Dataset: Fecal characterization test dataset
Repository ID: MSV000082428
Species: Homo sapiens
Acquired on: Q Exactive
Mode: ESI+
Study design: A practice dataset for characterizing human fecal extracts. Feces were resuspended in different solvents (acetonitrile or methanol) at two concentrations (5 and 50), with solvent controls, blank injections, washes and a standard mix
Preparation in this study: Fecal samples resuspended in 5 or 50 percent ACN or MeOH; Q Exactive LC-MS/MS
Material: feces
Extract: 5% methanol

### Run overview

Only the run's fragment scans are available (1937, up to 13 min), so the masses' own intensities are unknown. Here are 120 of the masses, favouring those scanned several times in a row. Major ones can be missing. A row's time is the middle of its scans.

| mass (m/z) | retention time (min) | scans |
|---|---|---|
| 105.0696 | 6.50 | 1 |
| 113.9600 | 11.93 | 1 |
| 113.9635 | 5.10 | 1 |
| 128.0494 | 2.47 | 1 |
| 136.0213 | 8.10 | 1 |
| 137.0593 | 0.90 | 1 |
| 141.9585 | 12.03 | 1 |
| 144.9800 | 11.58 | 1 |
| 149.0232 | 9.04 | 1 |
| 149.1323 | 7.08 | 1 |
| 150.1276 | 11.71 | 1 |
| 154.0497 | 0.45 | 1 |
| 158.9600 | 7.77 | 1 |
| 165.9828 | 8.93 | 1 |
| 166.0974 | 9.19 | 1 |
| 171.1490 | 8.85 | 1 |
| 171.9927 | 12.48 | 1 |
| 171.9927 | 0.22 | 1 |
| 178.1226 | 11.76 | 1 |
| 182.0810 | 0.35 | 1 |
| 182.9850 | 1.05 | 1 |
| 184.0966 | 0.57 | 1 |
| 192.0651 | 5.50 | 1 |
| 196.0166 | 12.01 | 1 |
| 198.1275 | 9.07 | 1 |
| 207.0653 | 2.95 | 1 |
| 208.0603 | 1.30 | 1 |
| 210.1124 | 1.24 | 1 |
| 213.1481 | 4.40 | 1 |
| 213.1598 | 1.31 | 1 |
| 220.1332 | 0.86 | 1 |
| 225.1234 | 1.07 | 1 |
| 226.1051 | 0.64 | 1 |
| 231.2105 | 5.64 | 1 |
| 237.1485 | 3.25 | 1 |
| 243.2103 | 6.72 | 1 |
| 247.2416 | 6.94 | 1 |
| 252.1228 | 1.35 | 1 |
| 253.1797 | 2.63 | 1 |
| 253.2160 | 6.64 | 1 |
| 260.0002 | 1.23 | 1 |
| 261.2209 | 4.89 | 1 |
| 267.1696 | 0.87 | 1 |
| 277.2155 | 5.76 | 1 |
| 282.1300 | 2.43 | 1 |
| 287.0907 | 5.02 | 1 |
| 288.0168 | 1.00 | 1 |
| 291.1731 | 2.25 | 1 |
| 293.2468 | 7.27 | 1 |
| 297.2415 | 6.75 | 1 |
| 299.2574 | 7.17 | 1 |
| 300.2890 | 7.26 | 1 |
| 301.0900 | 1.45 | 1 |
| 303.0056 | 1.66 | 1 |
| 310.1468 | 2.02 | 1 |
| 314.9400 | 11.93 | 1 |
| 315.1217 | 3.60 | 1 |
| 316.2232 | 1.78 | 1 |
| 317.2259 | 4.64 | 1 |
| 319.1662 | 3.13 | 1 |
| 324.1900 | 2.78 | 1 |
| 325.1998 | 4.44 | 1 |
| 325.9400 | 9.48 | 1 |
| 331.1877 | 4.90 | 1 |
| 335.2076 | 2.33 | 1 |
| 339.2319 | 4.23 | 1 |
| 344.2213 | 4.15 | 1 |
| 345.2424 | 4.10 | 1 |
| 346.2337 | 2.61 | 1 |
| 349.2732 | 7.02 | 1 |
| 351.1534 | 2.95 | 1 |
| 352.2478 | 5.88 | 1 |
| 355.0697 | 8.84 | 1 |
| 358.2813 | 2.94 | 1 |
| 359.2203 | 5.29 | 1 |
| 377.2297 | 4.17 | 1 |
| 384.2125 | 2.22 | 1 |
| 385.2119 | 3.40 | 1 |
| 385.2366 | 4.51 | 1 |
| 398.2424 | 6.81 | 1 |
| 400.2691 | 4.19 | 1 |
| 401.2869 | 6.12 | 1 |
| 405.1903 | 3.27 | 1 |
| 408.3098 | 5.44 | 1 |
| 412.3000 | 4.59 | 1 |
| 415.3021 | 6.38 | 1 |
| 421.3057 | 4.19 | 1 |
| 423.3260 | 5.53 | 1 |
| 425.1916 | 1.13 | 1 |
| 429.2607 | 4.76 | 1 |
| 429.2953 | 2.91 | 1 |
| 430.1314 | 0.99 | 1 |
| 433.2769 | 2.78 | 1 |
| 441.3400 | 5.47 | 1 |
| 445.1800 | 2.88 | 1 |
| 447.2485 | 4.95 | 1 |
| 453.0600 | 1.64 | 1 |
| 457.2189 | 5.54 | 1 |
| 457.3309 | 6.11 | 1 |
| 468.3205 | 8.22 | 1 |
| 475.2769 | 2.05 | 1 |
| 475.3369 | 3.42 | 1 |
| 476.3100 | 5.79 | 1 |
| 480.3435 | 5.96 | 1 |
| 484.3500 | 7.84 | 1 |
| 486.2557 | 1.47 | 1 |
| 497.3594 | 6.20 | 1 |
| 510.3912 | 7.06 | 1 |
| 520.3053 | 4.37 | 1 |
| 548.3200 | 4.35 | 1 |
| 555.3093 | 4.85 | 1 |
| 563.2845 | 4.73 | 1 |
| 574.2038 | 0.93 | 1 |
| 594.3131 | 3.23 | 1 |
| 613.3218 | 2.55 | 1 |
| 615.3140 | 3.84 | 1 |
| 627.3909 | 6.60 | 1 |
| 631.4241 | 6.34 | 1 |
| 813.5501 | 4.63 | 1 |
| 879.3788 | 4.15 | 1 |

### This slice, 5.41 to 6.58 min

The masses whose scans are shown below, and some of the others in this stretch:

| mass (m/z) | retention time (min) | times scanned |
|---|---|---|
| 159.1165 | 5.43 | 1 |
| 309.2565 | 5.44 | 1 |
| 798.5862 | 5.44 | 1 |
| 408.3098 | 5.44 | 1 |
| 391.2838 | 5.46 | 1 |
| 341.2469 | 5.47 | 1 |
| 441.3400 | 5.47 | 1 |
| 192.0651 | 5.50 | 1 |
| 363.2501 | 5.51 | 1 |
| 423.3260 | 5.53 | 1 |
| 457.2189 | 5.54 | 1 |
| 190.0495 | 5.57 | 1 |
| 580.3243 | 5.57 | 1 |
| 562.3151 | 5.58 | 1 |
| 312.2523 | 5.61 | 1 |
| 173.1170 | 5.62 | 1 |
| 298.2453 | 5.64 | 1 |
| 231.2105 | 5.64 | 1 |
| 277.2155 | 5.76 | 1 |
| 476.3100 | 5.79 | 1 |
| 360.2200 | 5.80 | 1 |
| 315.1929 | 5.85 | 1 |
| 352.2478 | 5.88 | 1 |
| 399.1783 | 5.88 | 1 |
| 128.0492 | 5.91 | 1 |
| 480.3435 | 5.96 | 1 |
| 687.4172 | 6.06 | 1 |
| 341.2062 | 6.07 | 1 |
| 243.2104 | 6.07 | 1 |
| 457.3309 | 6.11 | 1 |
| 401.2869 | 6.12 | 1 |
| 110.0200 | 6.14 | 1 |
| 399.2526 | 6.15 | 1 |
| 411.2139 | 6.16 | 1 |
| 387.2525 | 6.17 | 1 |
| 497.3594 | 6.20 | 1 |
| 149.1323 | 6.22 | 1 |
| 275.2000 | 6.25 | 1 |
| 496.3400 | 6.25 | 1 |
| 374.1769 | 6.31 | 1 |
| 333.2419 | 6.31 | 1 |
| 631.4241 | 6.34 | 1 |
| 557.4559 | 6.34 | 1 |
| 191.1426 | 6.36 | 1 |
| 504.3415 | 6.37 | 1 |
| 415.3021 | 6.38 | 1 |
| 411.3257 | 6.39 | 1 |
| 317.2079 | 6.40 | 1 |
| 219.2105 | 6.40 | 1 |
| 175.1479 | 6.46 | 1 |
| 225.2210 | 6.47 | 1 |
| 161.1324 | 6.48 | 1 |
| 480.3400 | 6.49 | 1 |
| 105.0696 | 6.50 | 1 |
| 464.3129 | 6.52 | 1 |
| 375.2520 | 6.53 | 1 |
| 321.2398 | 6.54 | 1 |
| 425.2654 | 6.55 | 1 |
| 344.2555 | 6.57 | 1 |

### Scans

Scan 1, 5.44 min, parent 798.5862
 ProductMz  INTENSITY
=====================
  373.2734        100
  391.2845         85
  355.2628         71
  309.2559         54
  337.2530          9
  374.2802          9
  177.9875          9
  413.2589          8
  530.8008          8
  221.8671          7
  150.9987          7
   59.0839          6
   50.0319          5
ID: Likely 12-Ketolithocholic acid, CC(CCC(=O)O)C1CCC2C3CCC4CC(O)CCC4(C)C3CC(=O)C12C or a close isomer (C24H38O4, [2M+NH4]+). Likely class: Steroids and steroid derivatives. This ion alone may not settle the call.
Assigned peaks:
337.2530 = C24H33O+
355.2628 = C24H35O2+
373.2734 = C24H37O3+
391.2845 = C24H39O4+

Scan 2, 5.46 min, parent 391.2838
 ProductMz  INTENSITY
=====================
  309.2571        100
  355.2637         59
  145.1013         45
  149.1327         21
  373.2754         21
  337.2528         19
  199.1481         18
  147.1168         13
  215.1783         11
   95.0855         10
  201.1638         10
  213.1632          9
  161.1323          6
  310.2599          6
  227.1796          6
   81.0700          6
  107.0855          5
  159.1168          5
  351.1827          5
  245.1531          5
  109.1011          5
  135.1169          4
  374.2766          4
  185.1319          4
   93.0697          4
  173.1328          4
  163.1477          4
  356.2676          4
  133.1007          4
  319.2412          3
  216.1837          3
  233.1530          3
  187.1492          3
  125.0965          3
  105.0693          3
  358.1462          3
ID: Comes out with scan 1, and the two masses fit one molecule, C24H38O4, as [2M+NH4]+ there and [M+H]+ here. [M+H]+, C24H38O4, CC(CCC(=O)O)C1CCC2C3CCC4CC(O)CCC4(C)C3CC(=O)C12C, 12-Ketolithocholic acid [level 2]. (Lipids and lipid-like molecules / Steroids and steroid derivatives).
Assigned peaks:
81.0700 = C6H9+
93.0697 = C7H9+
95.0855 = C7H11+
105.0693 = C8H9+
107.0855 = C8H11+
109.1011 = C8H13+
133.1007 = C10H13+
135.1169 = C10H15+
145.1013 = C11H13+
147.1168 = C11H15+
149.1327 = C11H17+
159.1168 = C12H15+
161.1323 = C12H17+
163.1477 = C12H19+
173.1328 = C13H17+
185.1319 = C14H17+
199.1481 = C15H19+ (loss of C9H20O4)
201.1638 = C15H21+ (loss of C9H18O4)
213.1632 = C16H21+ (loss of C8H18O4)
227.1796 = C17H23+ (loss of C7H16O4)
245.1531 = C16H21O2+ (loss of C8H18O2)
309.2571 = C23H33+
319.2412 = C24H31+
337.2528 = C24H33O+ (loss of 3 H2O)
355.2637 = C24H35O2+ (loss of 2 H2O)

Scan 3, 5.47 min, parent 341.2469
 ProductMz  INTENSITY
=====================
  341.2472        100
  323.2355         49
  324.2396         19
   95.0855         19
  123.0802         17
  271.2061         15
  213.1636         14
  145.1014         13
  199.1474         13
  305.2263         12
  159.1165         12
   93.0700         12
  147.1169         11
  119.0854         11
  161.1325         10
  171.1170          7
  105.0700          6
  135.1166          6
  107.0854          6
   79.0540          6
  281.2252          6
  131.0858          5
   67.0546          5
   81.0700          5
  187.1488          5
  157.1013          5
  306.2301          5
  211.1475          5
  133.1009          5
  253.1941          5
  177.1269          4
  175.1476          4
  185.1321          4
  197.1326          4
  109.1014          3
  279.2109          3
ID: Tentatively C#CC1(C(C)=O)CCC2C3CC=C4CC(O)CCC4(C)C3CCC21C (C23H32O2, [M+H]+).
Assigned peaks:
67.0546 = C5H7+
79.0540 = C6H7+
81.0700 = C6H9+
93.0700 = C7H9+
95.0855 = C7H11+
105.0700 = C8H9+
107.0854 = C8H11+
109.1014 = C8H13+
119.0854 = C9H11+
123.0802 = C8H11O+
131.0858 = C10H11+
133.1009 = C10H13+
135.1166 = C10H15+
145.1014 = C11H13+ (loss of C12H20O2)
147.1169 = C11H15+ (loss of C12H18O2)
157.1013 = C12H13+ (loss of C11H20O2)
159.1165 = C12H15+ (loss of C11H18O2)
161.1325 = C12H17+ (loss of C11H16O2)
171.1170 = C13H15+ (loss of C10H18O2)
175.1476 = C13H19+ (loss of C10H14O2)
177.1269 = C12H17O+ (loss of C11H16O)
185.1321 = C14H17+ (loss of C9H16O2)
187.1488 = C14H19+ (loss of C9H14O2)
197.1326 = C15H17+ (loss of C8H16O2)
199.1474 = C15H19+ (loss of C8H14O2)
211.1475 = C16H19+ (loss of C7H14O2)
213.1636 = C16H21+ (loss of C7H12O2)
253.1941 = C19H25+ (loss of C4H8O2)
271.2061 = C19H27O+ (loss of C4H6O)
279.2109 = C21H27+ (loss of C2H6O2)
281.2252 = C21H29+ (loss of C2H4O2)
305.2263 = C23H29+ (loss of 2 H2O)
323.2355 = C23H31O+ (loss of H2O)
341.2472 = C23H33O2+ (precursor)
Ranked candidates for C23H32O2 [M+H]+:
C#CC1(C(C)=O)CCC2C3CC=C4CC(O)CCC4(C)C3CCC21C 0.55
not listed 0.45

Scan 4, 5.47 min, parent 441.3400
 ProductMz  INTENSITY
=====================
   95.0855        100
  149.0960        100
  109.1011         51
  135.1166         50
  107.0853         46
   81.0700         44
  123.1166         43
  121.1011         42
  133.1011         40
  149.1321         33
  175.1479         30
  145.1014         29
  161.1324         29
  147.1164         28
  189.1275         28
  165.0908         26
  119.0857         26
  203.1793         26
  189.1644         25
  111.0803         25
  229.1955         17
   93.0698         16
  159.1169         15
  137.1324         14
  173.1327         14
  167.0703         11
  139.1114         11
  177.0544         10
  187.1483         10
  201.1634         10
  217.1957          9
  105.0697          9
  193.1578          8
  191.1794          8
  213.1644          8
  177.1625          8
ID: Tentative formulas, best first: C26H49O3S+ 0.26. Fragments with one fitting formula: 173.1327 C13H17+, 161.1324 C12H17+, 159.1169 C12H15+, 149.1321 C11H17+, 149.0960 C10H13O+, 147.1164 C11H15+, 145.1014 C11H13+, 139.1114 C9H15O+, 137.1324 C10H17+, 135.1166 C10H15+, 133.1011 C10H13+, 123.1166 C9H15+, 121.1011 C9H13+, 119.0857 C9H11+, 111.0803 C7H11O+, 109.1011 C8H13+, 107.0853 C8H11+, 105.0697 C8H9+, 95.0855 C7H11+, 93.0698 C7H9+, 81.0700 C6H9+.

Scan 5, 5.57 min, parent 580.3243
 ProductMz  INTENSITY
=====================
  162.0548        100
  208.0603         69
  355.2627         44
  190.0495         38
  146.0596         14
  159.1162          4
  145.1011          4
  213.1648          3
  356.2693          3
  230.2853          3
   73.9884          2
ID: Tentative formulas, best first: C27H51NO10P+ 0.69; C32H47NNaO7+ 0.10. If right, neutral C27H50NO10P, [M+H]+. Under C27H51NO10P+: peaks explained: 355.2627 C24H35O2+, 208.0603 C10H10NO4+, 190.0495 C10H8NO3+, 162.0548 C9H8NO2+, 146.0596 C9H8NO+.

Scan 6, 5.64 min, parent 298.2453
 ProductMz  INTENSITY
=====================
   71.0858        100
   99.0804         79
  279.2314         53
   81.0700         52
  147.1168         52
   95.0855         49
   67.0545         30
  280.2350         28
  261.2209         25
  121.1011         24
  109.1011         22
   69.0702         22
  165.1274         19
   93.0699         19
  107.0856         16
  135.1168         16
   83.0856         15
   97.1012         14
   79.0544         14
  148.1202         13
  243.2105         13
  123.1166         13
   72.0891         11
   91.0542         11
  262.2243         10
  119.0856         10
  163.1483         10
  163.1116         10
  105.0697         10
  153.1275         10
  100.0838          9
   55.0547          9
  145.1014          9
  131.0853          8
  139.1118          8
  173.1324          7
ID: Best ion formula, uncertain: C18H33O3+. What was isolated is the M+1 isotope of that ion.

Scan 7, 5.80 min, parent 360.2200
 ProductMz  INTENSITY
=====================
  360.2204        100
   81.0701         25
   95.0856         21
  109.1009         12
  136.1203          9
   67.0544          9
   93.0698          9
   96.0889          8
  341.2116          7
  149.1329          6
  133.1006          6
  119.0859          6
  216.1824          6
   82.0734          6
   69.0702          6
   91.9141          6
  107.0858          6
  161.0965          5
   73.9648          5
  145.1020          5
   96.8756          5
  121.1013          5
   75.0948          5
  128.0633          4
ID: Fragments with one fitting formula: 149.1329 C11H17+, 133.1006 C10H13+, 121.1013 C9H13+, 119.0859 C9H11+, 109.1009 C8H13+, 107.0858 C8H11+, 95.0856 C7H11+, 93.0698 C7H9+, 81.0701 C6H9+, 69.0702 C5H9+, 67.0544 C5H7+.

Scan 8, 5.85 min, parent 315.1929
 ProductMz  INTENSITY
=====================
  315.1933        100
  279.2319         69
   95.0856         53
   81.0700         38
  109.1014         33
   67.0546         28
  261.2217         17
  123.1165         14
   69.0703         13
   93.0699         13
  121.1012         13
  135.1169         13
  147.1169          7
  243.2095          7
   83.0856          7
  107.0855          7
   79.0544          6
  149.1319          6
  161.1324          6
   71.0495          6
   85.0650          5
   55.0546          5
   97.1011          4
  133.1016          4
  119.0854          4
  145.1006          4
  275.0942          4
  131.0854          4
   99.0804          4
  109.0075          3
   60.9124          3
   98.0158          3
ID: Best ion formula, uncertain: C18H28NaO3+.
Assigned peaks:
55.0546 = C4H7+
67.0546 = C5H7+
69.0703 = C5H9+
71.0495 = C4H7O+
79.0544 = C6H7+
81.0700 = C6H9+
83.0856 = C6H11+
85.0650 = C5H9O+
93.0699 = C7H9+
95.0856 = C7H11+
97.1011 = C7H13+
99.0804 = C6H11O+
107.0855 = C8H11+
109.1014 = C8H13+
119.0854 = C9H11+ (loss of C9H17NaO3)
121.1012 = C9H13+ (loss of C9H15NaO3)
123.1165 = C9H15+ (loss of C9H13NaO3)
131.0854 = C10H11+ (loss of C8H17NaO3)
133.1016 = C10H13+ (loss of C8H15NaO3)
135.1169 = C10H15+ (loss of C8H13NaO3)
145.1006 = C11H13+ (loss of C7H15NaO3)
147.1169 = C11H15+ (loss of C7H13NaO3)
149.1319 = C11H17+ (loss of C7H11NaO3)
161.1324 = C12H17+ (loss of C6H11NaO3)
315.1933 = C18H28NaO3+ (precursor)

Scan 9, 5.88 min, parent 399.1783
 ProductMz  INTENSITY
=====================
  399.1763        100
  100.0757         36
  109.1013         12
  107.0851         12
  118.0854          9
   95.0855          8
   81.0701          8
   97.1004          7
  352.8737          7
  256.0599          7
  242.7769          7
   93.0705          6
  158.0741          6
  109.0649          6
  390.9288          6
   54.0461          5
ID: Fragments with one fitting formula: 109.1013 C8H13+, 109.0649 C7H9O+, 107.0851 C8H11+, 100.0757 C5H10NO+, 95.0855 C7H11+, 93.0705 C7H9+, 81.0701 C6H9+.

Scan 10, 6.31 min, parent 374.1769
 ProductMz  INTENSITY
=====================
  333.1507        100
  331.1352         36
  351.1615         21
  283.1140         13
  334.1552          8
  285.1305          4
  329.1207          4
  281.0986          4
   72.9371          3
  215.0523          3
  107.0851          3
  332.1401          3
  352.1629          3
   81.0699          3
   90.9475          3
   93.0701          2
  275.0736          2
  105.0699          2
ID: Likely metal adduct ion.

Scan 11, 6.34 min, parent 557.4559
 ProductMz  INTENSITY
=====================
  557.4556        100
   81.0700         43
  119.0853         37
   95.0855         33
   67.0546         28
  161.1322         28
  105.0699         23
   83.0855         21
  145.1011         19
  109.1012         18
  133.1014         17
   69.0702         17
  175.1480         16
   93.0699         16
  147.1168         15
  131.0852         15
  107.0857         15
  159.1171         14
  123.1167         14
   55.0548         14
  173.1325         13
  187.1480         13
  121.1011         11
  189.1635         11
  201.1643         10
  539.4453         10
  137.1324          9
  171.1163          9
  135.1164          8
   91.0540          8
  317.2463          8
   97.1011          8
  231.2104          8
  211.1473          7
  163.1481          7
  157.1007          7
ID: Composition C36H61O4+; not identified further. Likely class: Fatty Acyls.
Assigned peaks:
55.0548 = C4H7+
67.0546 = C5H7+
69.0702 = C5H9+
81.0700 = C6H9+
83.0855 = C6H11+
91.0540 = C7H7+
93.0699 = C7H9+
95.0855 = C7H11+
97.1011 = C7H13+
105.0699 = C8H9+
107.0857 = C8H11+
109.1012 = C8H13+
119.0853 = C9H11+
121.1011 = C9H13+
123.1167 = C9H15+
131.0852 = C10H11+
133.1014 = C10H13+
135.1164 = C10H15+
137.1324 = C10H17+
145.1011 = C11H13+
147.1168 = C11H15+
157.1007 = C12H13+
159.1171 = C12H15+
161.1322 = C12H17+
163.1481 = C12H19+
171.1163 = C13H15+
173.1325 = C13H17+
175.1480 = C13H19+
187.1480 = C14H19+
189.1635 = C14H21+
201.1643 = C15H21+
211.1473 = C16H19+
231.2104 = C17H27+
317.2463 = C21H33O2+
539.4453 = C36H59O3+ (loss of H2O)
557.4556 = C36H61O4+ (precursor)

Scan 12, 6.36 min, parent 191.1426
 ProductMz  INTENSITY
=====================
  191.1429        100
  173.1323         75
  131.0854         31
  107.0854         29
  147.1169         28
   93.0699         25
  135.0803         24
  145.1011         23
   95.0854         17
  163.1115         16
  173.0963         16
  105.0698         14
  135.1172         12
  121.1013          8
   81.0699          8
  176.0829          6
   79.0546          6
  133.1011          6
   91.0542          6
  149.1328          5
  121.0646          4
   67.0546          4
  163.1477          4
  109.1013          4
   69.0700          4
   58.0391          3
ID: Composition C13H19O+; not identified further.
Assigned peaks:
67.0546 = C5H7+ (loss of C8H12O)
69.0700 = C5H9+ (loss of C8H10O)
79.0546 = C6H7+ (loss of C7H12O)
81.0699 = C6H9+ (loss of C7H10O)
91.0542 = C7H7+ (loss of C6H12O)
93.0699 = C7H9+ (loss of C6H10O)
95.0854 = C7H11+ (loss of C6H8O)
105.0698 = C8H9+ (loss of C5H10O)
107.0854 = C8H11+ (loss of C5H8O)
109.1013 = C8H13+ (loss of C5H6O)
121.0646 = C8H9O+ (loss of C5H10)
121.1013 = C9H13+ (loss of C4H6O)
131.0854 = C10H11+ (loss of C3H8O)
133.1011 = C10H13+ (loss of C3H6O)
135.0803 = C9H11O+ (loss of C4H8)
135.1172 = C10H15+ (loss of C3H4O)
145.1011 = C11H13+ (loss of C2H6O)
147.1169 = C11H15+ (loss of C2H4O)
149.1328 = C11H17+ (loss of C2H2O)
163.1115 = C11H15O+ (loss of C2H4)
163.1477 = C12H19+ (loss of CO)
173.1323 = C13H17+ (loss of H2O)
191.1429 = C13H19O+ (precursor)

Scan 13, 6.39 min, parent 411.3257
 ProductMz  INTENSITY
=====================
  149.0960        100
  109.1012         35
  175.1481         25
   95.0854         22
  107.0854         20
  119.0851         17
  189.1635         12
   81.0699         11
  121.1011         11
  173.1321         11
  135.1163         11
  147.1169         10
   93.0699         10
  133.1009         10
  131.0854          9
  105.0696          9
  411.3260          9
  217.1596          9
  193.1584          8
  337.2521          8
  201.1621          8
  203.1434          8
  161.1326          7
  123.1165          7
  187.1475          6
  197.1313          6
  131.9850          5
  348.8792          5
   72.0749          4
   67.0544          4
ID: Composition C28H43O2+; not identified further.
Assigned peaks:
81.0699 = C6H9+
93.0699 = C7H9+
95.0854 = C7H11+
105.0696 = C8H9+
107.0854 = C8H11+
109.1012 = C8H13+
119.0851 = C9H11+
121.1011 = C9H13+
123.1165 = C9H15+
131.0854 = C10H11+
133.1009 = C10H13+
135.1163 = C10H15+
147.1169 = C11H15+
149.0960 = C10H13O+
161.1326 = C12H17+
173.1321 = C13H17+
175.1481 = C13H19+
187.1475 = C14H19+
189.1635 = C14H21+
193.1584 = C13H21O+
203.1434 = C14H19O+
217.1596 = C15H21O+ (loss of C13H22O)
337.2521 = C24H33O+ (loss of C4H10O)
411.3260 = C28H43O2+ (precursor)

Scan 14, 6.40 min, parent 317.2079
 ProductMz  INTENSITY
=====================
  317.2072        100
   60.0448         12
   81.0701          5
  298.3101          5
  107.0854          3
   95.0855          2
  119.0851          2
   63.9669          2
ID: Composition C18H30NaO3+; not identified further. This ion alone may not settle the call.

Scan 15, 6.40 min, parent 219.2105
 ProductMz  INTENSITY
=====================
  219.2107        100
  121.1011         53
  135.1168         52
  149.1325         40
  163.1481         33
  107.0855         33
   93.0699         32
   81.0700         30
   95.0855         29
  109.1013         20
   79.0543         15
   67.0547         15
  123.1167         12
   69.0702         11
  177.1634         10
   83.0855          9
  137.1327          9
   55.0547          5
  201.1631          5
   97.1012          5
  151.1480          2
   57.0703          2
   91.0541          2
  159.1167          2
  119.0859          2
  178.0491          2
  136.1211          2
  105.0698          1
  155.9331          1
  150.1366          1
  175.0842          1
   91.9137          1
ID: Composition C16H27+; not identified further.
Assigned peaks:
55.0547 = C4H7+ (loss of C12H20)
57.0703 = C4H9+ (loss of C12H18)
67.0547 = C5H7+ (loss of C11H20)
69.0702 = C5H9+ (loss of C11H18)
79.0543 = C6H7+ (loss of C10H20)
81.0700 = C6H9+ (loss of C10H18)
83.0855 = C6H11+ (loss of C10H16)
91.0541 = C7H7+ (loss of C9H20)
93.0699 = C7H9+ (loss of C9H18)
95.0855 = C7H11+ (loss of C9H16)
97.1012 = C7H13+ (loss of C9H14)
107.0855 = C8H11+ (loss of C8H16)
109.1013 = C8H13+ (loss of C8H14)
121.1011 = C9H13+ (loss of C7H14)
123.1167 = C9H15+ (loss of C7H12)
135.1168 = C10H15+ (loss of C6H12)
137.1327 = C10H17+ (loss of C6H10)
149.1325 = C11H17+ (loss of C5H10)
151.1480 = C11H19+ (loss of C5H8)
163.1481 = C12H19+ (loss of C4H8)
177.1634 = C13H21+ (loss of C3H6)
219.2107 = C16H27+ (precursor)

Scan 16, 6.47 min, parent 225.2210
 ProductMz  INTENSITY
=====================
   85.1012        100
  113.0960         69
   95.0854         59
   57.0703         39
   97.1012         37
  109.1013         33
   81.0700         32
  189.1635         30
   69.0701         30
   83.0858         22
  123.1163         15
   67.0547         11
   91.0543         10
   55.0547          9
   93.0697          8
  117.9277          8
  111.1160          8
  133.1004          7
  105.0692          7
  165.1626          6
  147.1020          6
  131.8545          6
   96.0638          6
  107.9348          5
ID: Composition C15H29O+; not identified further.
Assigned peaks:
55.0547 = C4H7+ (loss of C11H22O)
57.0703 = C4H9+ (loss of C11H20O)
67.0547 = C5H7+ (loss of C10H22O)
69.0701 = C5H9+ (loss of C10H20O)
81.0700 = C6H9+ (loss of C9H20O)
83.0858 = C6H11+ (loss of C9H18O)
85.1012 = C6H13+ (loss of C9H16O)
93.0697 = C7H9+
95.0854 = C7H11+ (loss of C8H18O)
97.1012 = C7H13+ (loss of C8H16O)
109.1013 = C8H13+ (loss of C7H16O)
111.1160 = C8H15+ (loss of C7H14O)
113.0960 = C7H13O+ (loss of C8H16)
123.1163 = C9H15+ (loss of C6H14O)

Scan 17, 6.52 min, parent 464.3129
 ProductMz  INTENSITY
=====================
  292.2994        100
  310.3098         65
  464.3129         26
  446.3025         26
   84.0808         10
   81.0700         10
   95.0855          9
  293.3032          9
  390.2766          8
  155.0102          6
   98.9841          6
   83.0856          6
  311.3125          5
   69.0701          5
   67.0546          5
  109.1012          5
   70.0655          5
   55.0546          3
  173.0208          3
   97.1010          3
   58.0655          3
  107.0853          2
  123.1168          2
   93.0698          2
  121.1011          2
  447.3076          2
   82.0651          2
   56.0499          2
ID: C23H47NO6P+; most likely C23H46NO6P as [M+H]+. No structure assigned. Likely class: Glycerophospholipids.
Assigned peaks:
67.0546 = C5H7+
69.0701 = C5H9+
70.0655 = C4H8N+
81.0700 = C6H9+
83.0856 = C6H11+
84.0808 = C5H10N+
95.0855 = C7H11+
98.9841 = H4O4P+
109.1012 = C8H13+
155.0102 = C3H8O5P+
292.2994 = C20H38N+ (loss of C3H9O6P)
310.3098 = C20H40NO+ (loss of C3H7O5P)
390.2766 = C20H41NO4P+ (loss of C3H6O2)
446.3025 = C23H45NO5P+ (loss of H2O)
464.3129 = C23H47NO6P+ (precursor)
Ranked candidates for C23H46NO6P [M+H]+:
CCCCCC=CCC=CCCCCCCCCNCCOP(=O)(O)OCC(O)CO (in silico) 0.13
not listed 0.87

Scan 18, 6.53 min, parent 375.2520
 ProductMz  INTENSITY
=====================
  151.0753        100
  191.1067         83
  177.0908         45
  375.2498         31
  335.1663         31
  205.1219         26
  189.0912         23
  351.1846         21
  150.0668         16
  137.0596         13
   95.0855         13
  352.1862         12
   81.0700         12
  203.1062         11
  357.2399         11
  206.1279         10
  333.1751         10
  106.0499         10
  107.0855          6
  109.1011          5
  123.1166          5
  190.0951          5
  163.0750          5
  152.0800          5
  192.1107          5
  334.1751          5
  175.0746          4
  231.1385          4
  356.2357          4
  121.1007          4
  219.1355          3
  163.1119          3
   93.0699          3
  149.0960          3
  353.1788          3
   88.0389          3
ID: C23H35O4+; most likely C23H34O4 as [M+H]+. No structure assigned.
Assigned peaks:
81.0700 = C6H9+
95.0855 = C7H11+
107.0855 = C8H11+
109.1011 = C8H13+
123.1166 = C9H15+
137.0596 = C8H9O2+
150.0668 = C9H10O2+•
151.0753 = C9H11O2+
163.0750 = C10H11O2+
175.0746 = C11H11O2+
177.0908 = C11H13O2+ (loss of C12H22O2)
189.0912 = C12H13O2+ (loss of C11H22O2)
191.1067 = C12H15O2+ (loss of C11H20O2)
203.1062 = C13H15O2+ (loss of C10H20O2)
205.1219 = C13H17O2+ (loss of C10H18O2)
231.1385 = C15H19O2+ (loss of C8H16O2)
375.2498 = C23H35O4+ (precursor)
Ranked candidates for C23H34O4 [M+H]+:
CC(=CCCC1(C)CCc2cc(O)c(C)c(C)c2O1)CCCC(C)C(=O)O 0.31
COc1cc(C)c2c(c1)CCC(C)(CCCC(C)CC=CC(C)C(=O)O)O2 (in silico) 0.03
not listed 0.66

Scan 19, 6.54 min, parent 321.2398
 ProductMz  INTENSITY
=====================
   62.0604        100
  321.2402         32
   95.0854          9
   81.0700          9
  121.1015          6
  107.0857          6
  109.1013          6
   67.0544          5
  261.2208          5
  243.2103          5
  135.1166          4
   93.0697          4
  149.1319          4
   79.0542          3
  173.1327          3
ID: Best ion formula, uncertain: C18H34NaO3+. This ion alone may not settle the call. Much of the strong signal is not assigned to this ion.

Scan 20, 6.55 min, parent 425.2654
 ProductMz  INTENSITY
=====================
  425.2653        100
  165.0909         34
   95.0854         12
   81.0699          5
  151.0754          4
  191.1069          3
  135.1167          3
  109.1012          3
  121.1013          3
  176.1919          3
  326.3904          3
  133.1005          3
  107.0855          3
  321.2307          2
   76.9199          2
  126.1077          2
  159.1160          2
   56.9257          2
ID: C25H38NaO4+; most likely C25H38O4 as [M+Na]+. No structure assigned. Likely class: Steroids and steroid derivatives. This ion alone may not settle the call.
Assigned peaks:
81.0699 = C6H9+
95.0854 = C7H11+
107.0855 = C8H11+
109.1012 = C8H13+
121.1013 = C9H13+
133.1005 = C10H13+
135.1167 = C10H15+
151.0754 = C9H11O2+
159.1160 = C12H15+
165.0909 = C10H13O2+
191.1069 = C12H15O2+
425.2653 = C25H38NaO4+ (precursor)

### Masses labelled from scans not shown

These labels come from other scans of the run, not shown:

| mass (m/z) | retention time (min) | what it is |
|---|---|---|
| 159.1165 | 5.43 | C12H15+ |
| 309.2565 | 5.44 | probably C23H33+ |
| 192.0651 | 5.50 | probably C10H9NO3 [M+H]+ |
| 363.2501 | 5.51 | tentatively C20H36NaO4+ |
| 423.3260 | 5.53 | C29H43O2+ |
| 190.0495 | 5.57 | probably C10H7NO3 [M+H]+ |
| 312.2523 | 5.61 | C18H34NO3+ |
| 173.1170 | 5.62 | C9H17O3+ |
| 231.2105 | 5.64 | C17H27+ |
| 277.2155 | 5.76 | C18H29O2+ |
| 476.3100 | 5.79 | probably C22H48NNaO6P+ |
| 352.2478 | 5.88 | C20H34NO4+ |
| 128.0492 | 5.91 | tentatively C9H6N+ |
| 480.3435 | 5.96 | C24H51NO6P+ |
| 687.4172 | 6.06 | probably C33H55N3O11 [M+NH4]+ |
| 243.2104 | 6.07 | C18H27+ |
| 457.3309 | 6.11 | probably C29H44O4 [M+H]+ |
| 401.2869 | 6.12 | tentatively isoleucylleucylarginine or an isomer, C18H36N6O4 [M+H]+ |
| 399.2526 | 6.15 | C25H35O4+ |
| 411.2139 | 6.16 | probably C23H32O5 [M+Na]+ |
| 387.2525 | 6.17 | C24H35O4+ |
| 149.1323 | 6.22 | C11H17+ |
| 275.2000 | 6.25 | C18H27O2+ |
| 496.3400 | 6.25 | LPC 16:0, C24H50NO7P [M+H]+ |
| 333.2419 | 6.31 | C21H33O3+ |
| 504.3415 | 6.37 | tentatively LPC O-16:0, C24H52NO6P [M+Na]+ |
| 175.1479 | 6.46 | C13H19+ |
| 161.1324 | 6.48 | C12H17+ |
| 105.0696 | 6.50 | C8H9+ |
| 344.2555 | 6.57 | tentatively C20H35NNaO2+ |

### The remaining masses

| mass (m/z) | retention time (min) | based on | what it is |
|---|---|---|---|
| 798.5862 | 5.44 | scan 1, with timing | probably [2M+NH4]+ of the molecule that gives 391.2838 (putatively 12-Ketolithocholic acid) |
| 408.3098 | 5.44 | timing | probably [M+NH4]+ of the molecule that gives 391.2838 (putatively 12-Ketolithocholic acid) |
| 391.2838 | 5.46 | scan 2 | putatively 12-Ketolithocholic acid, C24H38O4 [M+H]+ |
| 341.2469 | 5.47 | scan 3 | tentatively C#CC1(C(C)=O)CCC2C3CC=C4CC(O)CCC4(C)C3CCC21C, C23H32O2 [M+H]+ |
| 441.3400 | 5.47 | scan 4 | unlabelled |
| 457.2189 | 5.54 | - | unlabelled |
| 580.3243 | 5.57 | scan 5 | unlabelled |
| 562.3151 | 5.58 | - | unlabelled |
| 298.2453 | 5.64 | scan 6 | perhaps an isotope peak of C18H33O3+ |
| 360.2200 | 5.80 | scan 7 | unlabelled |
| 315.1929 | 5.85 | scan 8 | tentatively C18H28NaO3+ |
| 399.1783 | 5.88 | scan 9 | unlabelled |
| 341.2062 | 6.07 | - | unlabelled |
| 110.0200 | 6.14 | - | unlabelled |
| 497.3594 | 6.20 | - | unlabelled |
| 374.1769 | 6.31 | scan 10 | probably a metal adduct ion |
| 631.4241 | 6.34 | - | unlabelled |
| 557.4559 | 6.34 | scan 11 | C36H61O4+ |
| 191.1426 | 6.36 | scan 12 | C13H19O+ |
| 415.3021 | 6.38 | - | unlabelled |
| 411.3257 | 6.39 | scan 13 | C28H43O2+ |
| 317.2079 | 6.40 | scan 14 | probably C18H30NaO3+ |
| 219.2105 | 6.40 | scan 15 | C16H27+ |
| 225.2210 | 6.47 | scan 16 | C15H29O+ |
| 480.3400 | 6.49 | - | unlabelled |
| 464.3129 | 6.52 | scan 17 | probably C23H46NO6P [M+H]+ |
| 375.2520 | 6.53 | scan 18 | probably C23H34O4 [M+H]+ |
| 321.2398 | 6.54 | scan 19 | tentatively C18H34NaO3+ (the spectrum may be mixed) |
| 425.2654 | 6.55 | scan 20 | probably C25H38O4 [M+Na]+ |

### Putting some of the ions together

- At 5.46 min, 3 masses probably come from one molecule, putatively 12-Ketolithocholic acid (C24H38O4): 391.2838 [M+H]+, 408.3098 [M+NH4]+ and 798.5862 [2M+NH4]+.